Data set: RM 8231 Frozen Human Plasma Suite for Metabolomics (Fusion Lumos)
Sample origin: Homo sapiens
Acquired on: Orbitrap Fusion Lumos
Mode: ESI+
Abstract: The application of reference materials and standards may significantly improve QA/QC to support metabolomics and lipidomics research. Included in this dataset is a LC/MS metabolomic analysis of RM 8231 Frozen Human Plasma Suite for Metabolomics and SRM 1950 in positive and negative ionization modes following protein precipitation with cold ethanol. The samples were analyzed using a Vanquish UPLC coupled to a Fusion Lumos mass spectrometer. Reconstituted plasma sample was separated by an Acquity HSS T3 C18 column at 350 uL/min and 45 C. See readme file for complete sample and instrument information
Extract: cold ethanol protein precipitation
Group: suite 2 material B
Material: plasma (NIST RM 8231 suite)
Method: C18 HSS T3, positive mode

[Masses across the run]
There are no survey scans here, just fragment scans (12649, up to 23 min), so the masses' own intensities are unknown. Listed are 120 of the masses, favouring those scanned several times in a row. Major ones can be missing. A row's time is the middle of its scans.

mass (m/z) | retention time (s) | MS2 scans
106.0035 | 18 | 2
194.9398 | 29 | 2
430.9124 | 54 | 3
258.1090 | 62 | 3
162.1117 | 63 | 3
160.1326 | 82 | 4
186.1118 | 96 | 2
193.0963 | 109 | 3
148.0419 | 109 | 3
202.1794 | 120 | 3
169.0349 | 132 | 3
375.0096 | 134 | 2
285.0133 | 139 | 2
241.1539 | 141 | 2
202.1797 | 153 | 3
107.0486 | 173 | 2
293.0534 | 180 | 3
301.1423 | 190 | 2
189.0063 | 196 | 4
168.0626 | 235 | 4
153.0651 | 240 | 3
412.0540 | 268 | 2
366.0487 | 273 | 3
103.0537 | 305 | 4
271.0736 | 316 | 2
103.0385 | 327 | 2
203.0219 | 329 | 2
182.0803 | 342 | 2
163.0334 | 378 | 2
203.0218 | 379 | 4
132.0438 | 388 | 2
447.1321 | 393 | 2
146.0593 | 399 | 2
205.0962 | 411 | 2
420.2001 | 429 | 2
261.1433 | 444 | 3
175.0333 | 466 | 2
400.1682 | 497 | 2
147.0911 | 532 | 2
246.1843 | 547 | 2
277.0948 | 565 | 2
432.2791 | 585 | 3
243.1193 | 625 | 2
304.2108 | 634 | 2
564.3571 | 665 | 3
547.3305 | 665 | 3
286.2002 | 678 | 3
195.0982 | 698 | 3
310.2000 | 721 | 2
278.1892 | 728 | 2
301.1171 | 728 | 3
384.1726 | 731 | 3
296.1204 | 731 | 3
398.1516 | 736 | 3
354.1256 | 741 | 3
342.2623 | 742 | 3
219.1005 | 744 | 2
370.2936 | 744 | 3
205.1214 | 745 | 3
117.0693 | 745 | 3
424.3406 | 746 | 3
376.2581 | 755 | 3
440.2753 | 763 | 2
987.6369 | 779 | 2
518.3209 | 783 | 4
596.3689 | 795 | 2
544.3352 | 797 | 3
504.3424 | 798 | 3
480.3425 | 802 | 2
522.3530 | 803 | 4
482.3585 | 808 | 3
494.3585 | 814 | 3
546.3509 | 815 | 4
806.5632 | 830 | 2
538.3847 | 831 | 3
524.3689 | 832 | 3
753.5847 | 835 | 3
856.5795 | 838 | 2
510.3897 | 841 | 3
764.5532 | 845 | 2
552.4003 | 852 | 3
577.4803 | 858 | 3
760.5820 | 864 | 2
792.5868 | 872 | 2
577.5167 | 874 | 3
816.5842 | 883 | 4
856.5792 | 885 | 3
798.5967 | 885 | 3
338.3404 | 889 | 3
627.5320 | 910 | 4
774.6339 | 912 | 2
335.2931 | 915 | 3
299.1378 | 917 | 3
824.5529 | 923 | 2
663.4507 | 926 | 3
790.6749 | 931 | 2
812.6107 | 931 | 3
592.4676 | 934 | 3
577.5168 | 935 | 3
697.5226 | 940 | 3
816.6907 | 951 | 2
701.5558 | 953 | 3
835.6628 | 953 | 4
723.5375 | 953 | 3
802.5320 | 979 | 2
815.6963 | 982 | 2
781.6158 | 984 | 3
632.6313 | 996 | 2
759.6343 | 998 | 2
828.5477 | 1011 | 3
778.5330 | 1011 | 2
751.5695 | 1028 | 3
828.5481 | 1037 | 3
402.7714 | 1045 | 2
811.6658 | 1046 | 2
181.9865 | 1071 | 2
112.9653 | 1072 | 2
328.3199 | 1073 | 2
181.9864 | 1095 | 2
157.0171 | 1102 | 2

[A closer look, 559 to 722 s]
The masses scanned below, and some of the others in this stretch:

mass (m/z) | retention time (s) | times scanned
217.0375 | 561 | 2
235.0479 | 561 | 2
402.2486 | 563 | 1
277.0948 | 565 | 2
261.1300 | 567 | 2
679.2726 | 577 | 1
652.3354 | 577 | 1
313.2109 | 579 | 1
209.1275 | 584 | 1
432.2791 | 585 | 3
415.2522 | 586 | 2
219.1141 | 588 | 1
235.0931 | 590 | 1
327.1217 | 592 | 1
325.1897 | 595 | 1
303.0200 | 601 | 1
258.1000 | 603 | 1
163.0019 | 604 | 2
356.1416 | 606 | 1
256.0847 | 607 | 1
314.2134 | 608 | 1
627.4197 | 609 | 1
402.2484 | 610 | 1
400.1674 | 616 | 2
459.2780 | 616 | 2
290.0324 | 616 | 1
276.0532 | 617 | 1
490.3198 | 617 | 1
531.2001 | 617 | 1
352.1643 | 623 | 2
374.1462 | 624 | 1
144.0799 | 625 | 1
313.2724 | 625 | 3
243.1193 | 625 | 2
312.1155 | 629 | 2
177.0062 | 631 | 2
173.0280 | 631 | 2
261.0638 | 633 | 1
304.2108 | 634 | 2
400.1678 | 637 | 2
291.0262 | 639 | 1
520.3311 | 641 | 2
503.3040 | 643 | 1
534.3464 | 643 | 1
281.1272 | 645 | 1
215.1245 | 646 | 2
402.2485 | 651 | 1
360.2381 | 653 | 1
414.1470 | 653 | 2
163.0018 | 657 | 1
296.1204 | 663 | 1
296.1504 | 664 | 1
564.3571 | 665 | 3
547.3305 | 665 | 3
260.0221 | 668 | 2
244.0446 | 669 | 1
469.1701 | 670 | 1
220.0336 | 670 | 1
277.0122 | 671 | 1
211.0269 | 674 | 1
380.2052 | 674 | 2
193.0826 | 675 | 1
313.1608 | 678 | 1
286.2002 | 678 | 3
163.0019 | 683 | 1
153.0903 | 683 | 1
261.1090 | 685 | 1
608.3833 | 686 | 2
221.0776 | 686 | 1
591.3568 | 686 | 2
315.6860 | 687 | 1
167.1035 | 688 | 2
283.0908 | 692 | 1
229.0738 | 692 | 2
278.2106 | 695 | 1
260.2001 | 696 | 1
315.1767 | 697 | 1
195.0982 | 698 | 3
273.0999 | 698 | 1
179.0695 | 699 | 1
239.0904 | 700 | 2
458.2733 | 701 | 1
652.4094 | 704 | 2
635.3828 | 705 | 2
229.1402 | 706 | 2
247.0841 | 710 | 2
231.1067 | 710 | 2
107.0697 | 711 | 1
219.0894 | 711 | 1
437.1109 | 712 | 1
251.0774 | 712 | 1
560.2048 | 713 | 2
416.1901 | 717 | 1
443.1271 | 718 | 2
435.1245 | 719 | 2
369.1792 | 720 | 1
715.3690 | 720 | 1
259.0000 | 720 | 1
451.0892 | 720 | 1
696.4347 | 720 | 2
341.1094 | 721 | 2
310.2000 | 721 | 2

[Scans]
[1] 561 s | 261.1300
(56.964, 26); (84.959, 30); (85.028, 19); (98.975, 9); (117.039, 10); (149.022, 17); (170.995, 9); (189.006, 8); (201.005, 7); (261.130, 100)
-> No formula scored well. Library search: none.

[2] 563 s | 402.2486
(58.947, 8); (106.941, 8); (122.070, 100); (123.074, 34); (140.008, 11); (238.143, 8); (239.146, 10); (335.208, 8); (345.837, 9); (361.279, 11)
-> Tentatively 6-hydroxy buspirone, O=C1CC2(CCCC2)C(O)C(=O)N1CCCCN1CCN(c2ncccn2)CC1 (C21H31N5O3, [M+H]+). Confidence 0.60.
Structure candidates for C21H31N5O3 [M+H]+, most likely first:
6-hydroxy buspirone, O=C1CC2(CCCC2)C(O)C(=O)N1CCCCN1CCN(c2ncccn2)CC1 60%
other 40%
Fragment ions:
140.008 C4H2N3O3+
122.070 C6H8N3+

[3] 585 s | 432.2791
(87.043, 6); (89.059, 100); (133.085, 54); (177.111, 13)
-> [M+NH4]+ of C18H38O10, probably Nonaethylene glycol, OCCOCCOCCOCCOCCOCCOCCOCCOCCO. Confidence 0.88.
Structure candidates for C18H38O10 [M+NH4]+, most likely first:
Nonaethylene glycol, OCCOCCOCCOCCOCCOCCOCCOCCOCCO 88%
other 12%
Fragment ions:
177.111 C8H17O4+
133.085 C6H13O3+
89.059 C4H9O2+
87.043 C4H7O2+

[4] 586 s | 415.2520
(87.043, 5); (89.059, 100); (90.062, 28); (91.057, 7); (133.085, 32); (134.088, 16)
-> Elutes with scan 3, and the two masses fit one molecule, C18H38O10, as [M+NH4]+ there and [M+H]+ here. Tentatively Nonaethylene glycol, OCCOCCOCCOCCOCCOCCOCCOCCOCCO (C18H38O10, [M+H]+). Confidence 0.56.
Structure candidates for C18H38O10 [M+H]+, most likely first:
Nonaethylene glycol, OCCOCCOCCOCCOCCOCCOCCOCCOCCO 56%
other 44%
Fragment ions:
133.085 C6H13O3+
89.059 C4H9O2+
87.043 C4H7O2+

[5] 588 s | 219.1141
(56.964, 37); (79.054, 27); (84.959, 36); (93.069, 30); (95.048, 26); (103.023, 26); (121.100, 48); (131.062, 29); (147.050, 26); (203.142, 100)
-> By mass alone: 93.069 C7H9+, 79.054 C6H7+. No formula scored well. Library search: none.

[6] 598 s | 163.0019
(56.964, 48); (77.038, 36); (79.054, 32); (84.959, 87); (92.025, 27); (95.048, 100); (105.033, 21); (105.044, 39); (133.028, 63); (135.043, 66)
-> Reads as calcium adduct ion (CaC2H7N2O4+). Confidence 0.62.

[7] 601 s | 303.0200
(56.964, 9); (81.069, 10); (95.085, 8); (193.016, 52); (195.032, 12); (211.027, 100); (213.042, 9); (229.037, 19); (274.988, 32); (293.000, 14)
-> Mass differences fit C2H4 to 274.988. By mass alone: 95.085 C7H11+, 81.069 C6H9+. Tentative formulas, best first: C9H11N4O4S2+ 0.10. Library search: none.

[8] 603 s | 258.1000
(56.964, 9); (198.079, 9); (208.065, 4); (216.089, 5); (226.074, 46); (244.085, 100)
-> Mass differences fit CH4O to 226.074. No formula scored well. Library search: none.

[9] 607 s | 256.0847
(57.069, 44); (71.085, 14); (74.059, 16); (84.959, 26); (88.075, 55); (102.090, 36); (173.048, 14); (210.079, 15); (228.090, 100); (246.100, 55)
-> Mass differences fit CO to 228.090, CH2O2 to 210.079. By mass alone: 102.090 C5H12NO+, 88.075 C4H10NO+, 74.059 C3H8NO+, 71.085 C5H11+, 57.069 C4H9+. No formula scored well. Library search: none.

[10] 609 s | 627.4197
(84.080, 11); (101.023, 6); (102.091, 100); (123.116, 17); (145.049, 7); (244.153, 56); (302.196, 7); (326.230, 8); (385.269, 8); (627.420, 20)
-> By mass alone: 123.116 C9H15+, 102.091 C5H12NO+, 101.023 C4H5O3+, 84.080 C5H10N+. No formula scored well. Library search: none.

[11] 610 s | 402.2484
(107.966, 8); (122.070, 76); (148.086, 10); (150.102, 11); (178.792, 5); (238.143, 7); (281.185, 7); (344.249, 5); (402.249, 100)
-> Tentatively 6-hydroxy buspirone, O=C1CC2(CCCC2)C(O)C(=O)N1CCCCN1CCN(c2ncccn2)CC1 (C21H31N5O3, [M+H]+). Confidence 0.63.
Structure candidates for C21H31N5O3 [M+H]+, most likely first:
6-hydroxy buspirone, O=C1CC2(CCCC2)C(O)C(=O)N1CCCCN1CCN(c2ncccn2)CC1 63%
O=C1CC2(CCC(O)C2)CC(=O)N1CCCCN1CCN(c2ncccn2)CC1 4%
other 33%
Fragment ions:
402.249 precursor
281.185 C15H25N2O3+ (loss of C6H7N3)
238.143 C13H20NO3+ (loss of C8H12N4)
150.102 C8H12N3+
148.086 C8H10N3+
122.070 C6H8N3+

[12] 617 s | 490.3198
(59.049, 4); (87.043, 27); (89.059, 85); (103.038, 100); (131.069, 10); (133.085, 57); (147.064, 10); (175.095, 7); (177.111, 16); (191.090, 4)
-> Tentatively COCCOCCOCCOCCOCCOCCOCCOCCOCCOCCO (C21H44O11, [M+NH4]+). Confidence 0.53.
Structure candidates for C21H44O11 [M+NH4]+, most likely first:
COCCOCCOCCOCCOCCOCCOCCOCCOCCOCCO 53%
other 47%
Fragment ions:
191.090 C8H15O5+
177.111 C8H17O4+
175.095 C8H15O4+
147.064 C6H11O4+
133.085 C6H13O3+
131.069 C6H11O3+
103.038 C4H7O3+
89.059 C4H9O2+
87.043 C4H7O2+
59.049 C3H7O+

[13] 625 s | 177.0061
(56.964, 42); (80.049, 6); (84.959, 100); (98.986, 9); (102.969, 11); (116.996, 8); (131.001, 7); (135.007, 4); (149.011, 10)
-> Reads as calcium adduct ion (CaC4H9O5+). Confidence 0.90.

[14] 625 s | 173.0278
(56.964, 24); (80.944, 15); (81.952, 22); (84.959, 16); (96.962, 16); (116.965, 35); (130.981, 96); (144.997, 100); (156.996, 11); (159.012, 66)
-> Likely inorganic or metal-containing ion. A better scan would help confirm this. Confidence 0.78.

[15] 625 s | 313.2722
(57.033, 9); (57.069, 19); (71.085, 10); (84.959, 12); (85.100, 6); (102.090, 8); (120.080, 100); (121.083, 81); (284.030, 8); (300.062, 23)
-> By mass alone: 102.090 C5H12NO+, 85.100 C6H13+, 71.085 C5H11+, 57.069 C4H9+, 57.033 C3H5O+. No formula scored well. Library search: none.

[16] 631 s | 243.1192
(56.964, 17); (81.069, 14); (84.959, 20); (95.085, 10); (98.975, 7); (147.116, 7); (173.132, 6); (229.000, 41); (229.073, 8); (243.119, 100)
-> By mass alone: 81.069 C6H9+. No formula scored well. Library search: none.

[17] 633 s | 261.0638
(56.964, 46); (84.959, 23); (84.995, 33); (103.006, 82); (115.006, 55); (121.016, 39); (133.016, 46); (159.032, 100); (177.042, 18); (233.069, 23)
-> Reads as calcium adduct ion (CaC9H17O6+). Confidence 0.85.

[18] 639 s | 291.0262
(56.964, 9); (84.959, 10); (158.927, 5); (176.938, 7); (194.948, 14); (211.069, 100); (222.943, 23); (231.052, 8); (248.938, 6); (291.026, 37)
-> Mass differences fit SO3 to 211.069. No formula scored well. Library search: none.

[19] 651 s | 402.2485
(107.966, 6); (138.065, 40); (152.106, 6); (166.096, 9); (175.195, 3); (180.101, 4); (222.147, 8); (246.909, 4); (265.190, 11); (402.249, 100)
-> Tentatively O=C1CC2(CCCC2)CC(=O)N1CCCCN1CCN(c2ncc(O)cn2)CC1 (C21H31N5O3, [M+H]+). Confidence 0.70. Likely class: Diazinanes.
Structure candidates for C21H31N5O3 [M+H]+, most likely first:
O=C1CC2(CCCC2)CC(=O)N1CCCCN1CCN(c2ncc(O)cn2)CC1 70%
other 30%
Fragment ions:
402.249 precursor
265.190 C15H25N2O2+ (loss of C6H7N3O)
222.147 C13H20NO2+ (loss of C8H12N4O)
180.101 C10H14NO2+
166.096 C8H12N3O+
152.106 C9H14NO+
138.065 C6H8N3O+

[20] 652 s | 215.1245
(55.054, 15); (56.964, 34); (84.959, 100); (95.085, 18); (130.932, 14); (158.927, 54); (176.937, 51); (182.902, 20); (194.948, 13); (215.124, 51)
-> No formula scored well. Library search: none.

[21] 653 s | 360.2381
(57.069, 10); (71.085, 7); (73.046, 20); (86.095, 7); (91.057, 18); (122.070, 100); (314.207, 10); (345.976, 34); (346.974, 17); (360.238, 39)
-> Tentatively Gepirone, CC1(C)CC(=O)N(CCCCN2CCN(c3ncccn3)CC2)C(=O)C1 (C19H29N5O2, [M+H]+). Confidence 0.67.
Structure candidates for C19H29N5O2 [M+H]+, most likely first:
Gepirone, CC1(C)CC(=O)N(CCCCN2CCN(c3ncccn3)CC2)C(=O)C1 67%
other 33%
Fragment ions:
360.238 precursor
122.070 C6H8N3+
86.095 C5H12N+
71.085 C5H11+
57.069 C4H9+

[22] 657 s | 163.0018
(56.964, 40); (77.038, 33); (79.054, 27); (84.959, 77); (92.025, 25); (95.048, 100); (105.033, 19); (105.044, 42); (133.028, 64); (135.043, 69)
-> Reads as calcium adduct ion (CaC2H7N2O4+). Confidence 0.62.

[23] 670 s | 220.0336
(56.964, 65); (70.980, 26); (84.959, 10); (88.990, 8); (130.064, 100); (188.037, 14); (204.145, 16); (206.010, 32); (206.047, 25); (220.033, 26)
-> No formula scored well. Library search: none.

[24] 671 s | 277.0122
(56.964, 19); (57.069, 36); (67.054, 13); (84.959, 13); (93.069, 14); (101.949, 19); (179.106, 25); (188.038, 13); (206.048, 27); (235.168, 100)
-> By mass alone: 67.054 C5H7+, 57.069 C4H9+. No formula scored well. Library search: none.

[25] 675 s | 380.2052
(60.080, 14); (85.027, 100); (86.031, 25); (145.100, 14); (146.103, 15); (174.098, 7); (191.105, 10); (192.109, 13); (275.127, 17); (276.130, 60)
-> C20H30NO6+; most likely C20H29NO6 as [M+H]+. No structure assigned. Confidence 0.76. Likely class: Fatty Acyls.
Fragment ions:
275.127 C16H19O4+ (loss of C4H11NO2)
191.105 C12H15O2+ (loss of C8H15NO4)
145.100 C11H13+
85.027 C4H5O2+
60.080 C3H10N+

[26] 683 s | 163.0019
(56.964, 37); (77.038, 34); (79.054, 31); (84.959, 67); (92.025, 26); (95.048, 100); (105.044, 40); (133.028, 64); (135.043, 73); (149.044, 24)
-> Reads as calcium adduct ion (CaC2H7N2O4+). Confidence 0.62.

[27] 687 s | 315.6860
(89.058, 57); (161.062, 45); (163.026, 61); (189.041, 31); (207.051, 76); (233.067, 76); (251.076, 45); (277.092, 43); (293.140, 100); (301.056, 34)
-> No formula scored well. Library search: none.

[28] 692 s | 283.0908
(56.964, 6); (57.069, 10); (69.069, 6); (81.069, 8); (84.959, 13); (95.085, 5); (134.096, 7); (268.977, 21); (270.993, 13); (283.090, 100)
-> By mass alone: 95.085 C7H11+, 81.069 C6H9+, 69.069 C5H9+, 57.069 C4H9+. No formula scored well. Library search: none.

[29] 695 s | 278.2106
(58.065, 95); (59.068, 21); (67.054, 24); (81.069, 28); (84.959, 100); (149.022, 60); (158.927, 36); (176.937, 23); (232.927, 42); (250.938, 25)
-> C17H28NO2+; most likely C17H27NO2 as [M+H]+. No structure assigned. Some main peaks are unassigned, so the spectrum may be mixed.

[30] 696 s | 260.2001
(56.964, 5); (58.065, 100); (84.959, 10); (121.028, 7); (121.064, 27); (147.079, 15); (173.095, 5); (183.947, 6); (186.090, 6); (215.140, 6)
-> [M+H-H2O]+ of C17H27NO2, probably Venlafaxine, COc1ccc(C(CN(C)C)C2(O)CCCCC2)cc1. Confidence 0.76.
Structure candidates for C17H27NO2 [M+H-H2O]+, most likely first:
Venlafaxine, COc1ccc(C(CN(C)C)C2(O)CCCCC2)cc1 76%
COc1cccc(C2(O)CCC(C)CC2CN(C)C)c1 7%
other 17%
Fragment ions:
173.095 C12H13O+ (loss of C5H13N)
147.079 C10H11O+ (loss of C7H15N)
121.064 C8H9O+ (loss of C9H17N)
58.065 C3H8N+ dimethyliminium

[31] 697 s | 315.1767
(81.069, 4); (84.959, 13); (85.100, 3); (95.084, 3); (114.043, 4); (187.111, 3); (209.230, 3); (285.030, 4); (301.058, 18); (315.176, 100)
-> By mass alone: 85.100 C6H13+, 81.069 C6H9+. No formula scored well. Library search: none.

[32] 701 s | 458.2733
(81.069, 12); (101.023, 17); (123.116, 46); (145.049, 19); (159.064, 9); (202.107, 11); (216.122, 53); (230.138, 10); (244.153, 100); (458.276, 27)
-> Tentatively CCCOC(=O)CCC(=O)OC1CC(C)(C)N(CCOC(=O)CCC(=O)OC)C(C)(C)C1 (C23H39NO8, [M+H]+). Confidence 0.62. Likely class: Carboxylic acids and derivatives.
Structure candidates for C23H39NO8 [M+H]+, most likely first:
CCCOC(=O)CCC(=O)OC1CC(C)(C)N(CCOC(=O)CCC(=O)OC)C(C)(C)C1 62%
other 38%
Fragment ions:
458.276 precursor
244.153 C12H22NO4+
230.138 C11H20NO4+
216.122 C10H18NO4+
202.107 C9H16NO4+
159.064 C7H11O4+
145.049 C6H9O4+
123.116 C9H15+
101.023 C4H5O3+
81.069 C6H9+

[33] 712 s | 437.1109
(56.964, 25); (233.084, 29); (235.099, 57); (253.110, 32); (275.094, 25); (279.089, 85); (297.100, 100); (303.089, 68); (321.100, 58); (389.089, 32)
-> Likely metal adduct ion. Confidence 0.60.

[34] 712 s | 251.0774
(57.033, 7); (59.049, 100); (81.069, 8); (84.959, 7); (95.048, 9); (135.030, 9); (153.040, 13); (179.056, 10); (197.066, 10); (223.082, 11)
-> Mass differences fit CO to 223.082. By mass alone: 95.048 C6H7O+, 81.069 C6H9+, 59.049 C3H7O+, 57.033 C3H5O+. No formula scored well. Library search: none.

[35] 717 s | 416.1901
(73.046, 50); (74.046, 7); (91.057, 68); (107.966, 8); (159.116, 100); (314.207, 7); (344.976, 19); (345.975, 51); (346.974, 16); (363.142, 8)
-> By mass alone: 159.116 C12H15+. No formula scored well. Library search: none.

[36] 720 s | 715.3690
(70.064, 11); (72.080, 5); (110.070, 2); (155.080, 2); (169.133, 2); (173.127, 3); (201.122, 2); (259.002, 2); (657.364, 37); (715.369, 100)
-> By mass alone: 173.127 C8H17N2O2+, 155.080 C7H11N2O2+, 110.070 C5H8N3+, 72.080 C4H10N+, 70.064 C4H8N+. Possible markers: 70.064 (proline immonium). No formula scored well. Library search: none.

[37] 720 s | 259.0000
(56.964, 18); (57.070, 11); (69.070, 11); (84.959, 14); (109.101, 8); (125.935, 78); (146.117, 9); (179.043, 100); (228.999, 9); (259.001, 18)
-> Mass differences fit SO3 to 179.043. By mass alone: 57.070 C4H9+. No formula scored well. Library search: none.

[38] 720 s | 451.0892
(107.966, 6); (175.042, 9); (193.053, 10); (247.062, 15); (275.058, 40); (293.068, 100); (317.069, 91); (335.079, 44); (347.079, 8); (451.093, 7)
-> Mass differences fit C6H8O6 to 275.058. Tentative formulas, best first: C18H19N4O8S+ 0.09. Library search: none.

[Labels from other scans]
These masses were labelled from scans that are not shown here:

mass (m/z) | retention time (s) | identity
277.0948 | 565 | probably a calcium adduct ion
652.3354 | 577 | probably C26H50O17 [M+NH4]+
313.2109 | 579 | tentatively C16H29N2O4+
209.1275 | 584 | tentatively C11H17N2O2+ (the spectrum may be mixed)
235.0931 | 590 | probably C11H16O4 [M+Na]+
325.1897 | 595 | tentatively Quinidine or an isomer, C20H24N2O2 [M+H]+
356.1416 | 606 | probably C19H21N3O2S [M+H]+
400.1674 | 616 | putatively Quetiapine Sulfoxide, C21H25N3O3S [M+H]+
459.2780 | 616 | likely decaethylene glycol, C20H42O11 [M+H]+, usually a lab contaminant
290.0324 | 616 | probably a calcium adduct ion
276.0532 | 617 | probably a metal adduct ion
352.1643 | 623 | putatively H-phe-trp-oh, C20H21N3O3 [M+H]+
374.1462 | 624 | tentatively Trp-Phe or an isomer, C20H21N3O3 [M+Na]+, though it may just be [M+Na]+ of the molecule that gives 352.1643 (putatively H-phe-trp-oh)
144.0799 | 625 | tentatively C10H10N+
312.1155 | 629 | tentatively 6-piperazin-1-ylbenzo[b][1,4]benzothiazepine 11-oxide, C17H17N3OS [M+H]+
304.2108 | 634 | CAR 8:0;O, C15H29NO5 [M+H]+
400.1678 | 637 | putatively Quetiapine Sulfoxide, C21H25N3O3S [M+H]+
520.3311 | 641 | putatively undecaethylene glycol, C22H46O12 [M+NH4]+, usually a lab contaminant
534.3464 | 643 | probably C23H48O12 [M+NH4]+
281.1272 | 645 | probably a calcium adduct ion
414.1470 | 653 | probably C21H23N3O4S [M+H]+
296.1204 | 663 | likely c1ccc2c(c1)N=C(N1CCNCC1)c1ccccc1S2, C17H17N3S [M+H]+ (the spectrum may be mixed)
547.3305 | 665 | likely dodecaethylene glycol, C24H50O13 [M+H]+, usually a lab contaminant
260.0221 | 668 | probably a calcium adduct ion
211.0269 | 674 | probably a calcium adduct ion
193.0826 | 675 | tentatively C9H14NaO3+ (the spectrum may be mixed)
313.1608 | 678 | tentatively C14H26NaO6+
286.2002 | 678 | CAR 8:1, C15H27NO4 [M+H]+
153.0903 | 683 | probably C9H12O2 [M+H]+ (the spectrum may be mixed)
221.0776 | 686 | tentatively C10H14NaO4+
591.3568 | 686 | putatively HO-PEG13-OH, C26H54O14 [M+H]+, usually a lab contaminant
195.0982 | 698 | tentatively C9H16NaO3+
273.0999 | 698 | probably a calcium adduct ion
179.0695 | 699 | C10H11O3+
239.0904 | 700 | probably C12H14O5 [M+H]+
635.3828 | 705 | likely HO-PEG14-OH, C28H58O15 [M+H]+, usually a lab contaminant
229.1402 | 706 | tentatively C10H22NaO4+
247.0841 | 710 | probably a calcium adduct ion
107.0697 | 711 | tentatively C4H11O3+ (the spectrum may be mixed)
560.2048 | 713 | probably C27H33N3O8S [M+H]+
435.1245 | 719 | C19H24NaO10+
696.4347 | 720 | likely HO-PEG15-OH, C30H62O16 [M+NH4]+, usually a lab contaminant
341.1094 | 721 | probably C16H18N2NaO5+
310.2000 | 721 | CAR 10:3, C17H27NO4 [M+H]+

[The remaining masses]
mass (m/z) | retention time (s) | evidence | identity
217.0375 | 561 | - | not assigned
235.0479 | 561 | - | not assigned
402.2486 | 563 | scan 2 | tentatively 6-hydroxy buspirone, C21H31N5O3 [M+H]+
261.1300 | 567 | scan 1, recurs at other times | not assigned (perhaps background, or a peak's tail)
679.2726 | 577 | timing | probably [M+2Na-H]+ of the molecule that gives 652.3354 (C26H50O17)
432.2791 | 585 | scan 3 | likely Nonaethylene glycol, C18H38O10 [M+NH4]+, usually a lab contaminant
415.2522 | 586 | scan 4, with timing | probably [M+H]+ of the molecule that gives 432.2791 (likely Nonaethylene glycol), usually a lab contaminant
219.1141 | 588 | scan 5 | not assigned
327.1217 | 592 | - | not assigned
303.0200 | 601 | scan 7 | not assigned
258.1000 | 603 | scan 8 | not assigned
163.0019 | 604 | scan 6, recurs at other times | probably a calcium adduct ion (perhaps background, or a peak's tail)
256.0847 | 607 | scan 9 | not assigned
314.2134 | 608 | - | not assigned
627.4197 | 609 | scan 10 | not assigned
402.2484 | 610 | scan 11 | tentatively 6-hydroxy buspirone, C21H31N5O3 [M+H]+
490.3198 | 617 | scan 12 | tentatively COCCOCCOCCOCCOCCOCCOCCOCCOCCOCCO, C21H44O11 [M+NH4]+, usually a lab contaminant
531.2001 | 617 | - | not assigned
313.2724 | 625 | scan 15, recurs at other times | not assigned (perhaps background, or a peak's tail)
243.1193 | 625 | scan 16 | not assigned
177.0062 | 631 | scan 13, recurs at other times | probably a calcium adduct ion (perhaps background, or a peak's tail)
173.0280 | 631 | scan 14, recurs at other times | probably an inorganic or metal-containing ion (perhaps background, or a peak's tail)
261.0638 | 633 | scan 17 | probably a calcium adduct ion
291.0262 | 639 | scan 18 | not assigned
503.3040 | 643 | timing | probably [M+H]+ of the molecule that gives 520.3311 (putatively undecaethylene glycol), usually a lab contaminant
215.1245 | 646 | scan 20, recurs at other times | not assigned (perhaps background, or a peak's tail)
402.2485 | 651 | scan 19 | tentatively O=C1CC2(CCCC2)CC(=O)N1CCCCN1CCN(c2ncc(O)cn2)CC1, C21H31N5O3 [M+H]+
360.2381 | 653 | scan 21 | tentatively Gepirone, C19H29N5O2 [M+H]+
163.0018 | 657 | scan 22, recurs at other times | probably a calcium adduct ion (perhaps background, or a peak's tail)
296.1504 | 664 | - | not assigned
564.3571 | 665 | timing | probably [M+NH4]+ of the molecule that gives 547.3305 (likely dodecaethylene glycol), usually a lab contaminant
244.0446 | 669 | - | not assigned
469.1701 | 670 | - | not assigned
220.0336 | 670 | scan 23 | not assigned
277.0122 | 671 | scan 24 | not assigned
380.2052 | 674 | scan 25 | probably C20H29NO6 [M+H]+
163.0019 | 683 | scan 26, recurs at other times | probably a calcium adduct ion (perhaps background, or a peak's tail)
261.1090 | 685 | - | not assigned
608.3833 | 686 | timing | probably [M+NH4]+ of the molecule that gives 591.3568 (putatively HO-PEG13-OH), usually a lab contaminant
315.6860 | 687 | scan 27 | not assigned
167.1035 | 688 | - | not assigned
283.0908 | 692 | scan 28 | not assigned
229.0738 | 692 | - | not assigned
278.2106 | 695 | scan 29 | probably C17H27NO2 [M+H]+ (the spectrum may be mixed)
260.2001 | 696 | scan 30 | likely Venlafaxine, C17H27NO2 [M+H-H2O]+
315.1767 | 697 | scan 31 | not assigned
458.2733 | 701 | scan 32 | tentatively CCCOC(=O)CCC(=O)OC1CC(C)(C)N(CCOC(=O)CCC(=O)OC)C(C)(C)C1, C23H39NO8 [M+H]+, usually a lab contaminant
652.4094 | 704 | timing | probably [M+NH4]+ of the molecule that gives 635.3828 (likely HO-PEG14-OH), usually a lab contaminant
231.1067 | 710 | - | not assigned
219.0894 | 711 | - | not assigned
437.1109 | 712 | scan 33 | probably a metal adduct ion
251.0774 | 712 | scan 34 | not assigned
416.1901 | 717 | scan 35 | not assigned
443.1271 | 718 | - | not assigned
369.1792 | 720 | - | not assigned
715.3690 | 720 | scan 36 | not assigned
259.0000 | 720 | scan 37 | not assigned
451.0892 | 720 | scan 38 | not assigned

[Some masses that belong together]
- At 577 s, 2 masses probably come from one molecule, C26H50O17: 652.3354 [M+NH4]+ and 679.2726 [M+2Na-H]+.
- At 585 s, 2 masses probably come from one molecule, likely Nonaethylene glycol (C18H38O10), usually a lab contaminant: 432.2791 [M+NH4]+ and 415.2522 [M+H]+.
- At 641 s, 2 masses probably come from one molecule, putatively undecaethylene glycol (C22H46O12), usually a lab contaminant: 520.3311 [M+NH4]+ and 503.3040 [M+H]+.
- At 665 s, 2 masses probably come from one molecule, likely dodecaethylene glycol (C24H50O13), usually a lab contaminant: 547.3305 [M+H]+ and 564.3571 [M+NH4]+.
- At 686 s, 2 masses probably come from one molecule, putatively HO-PEG13-OH (C26H54O14), usually a lab contaminant: 591.3568 [M+H]+ and 608.3833 [M+NH4]+.
- At 705 s, 2 masses probably come from one molecule, likely HO-PEG14-OH (C28H58O15), usually a lab contaminant: 635.3828 [M+H]+ and 652.4094 [M+NH4]+.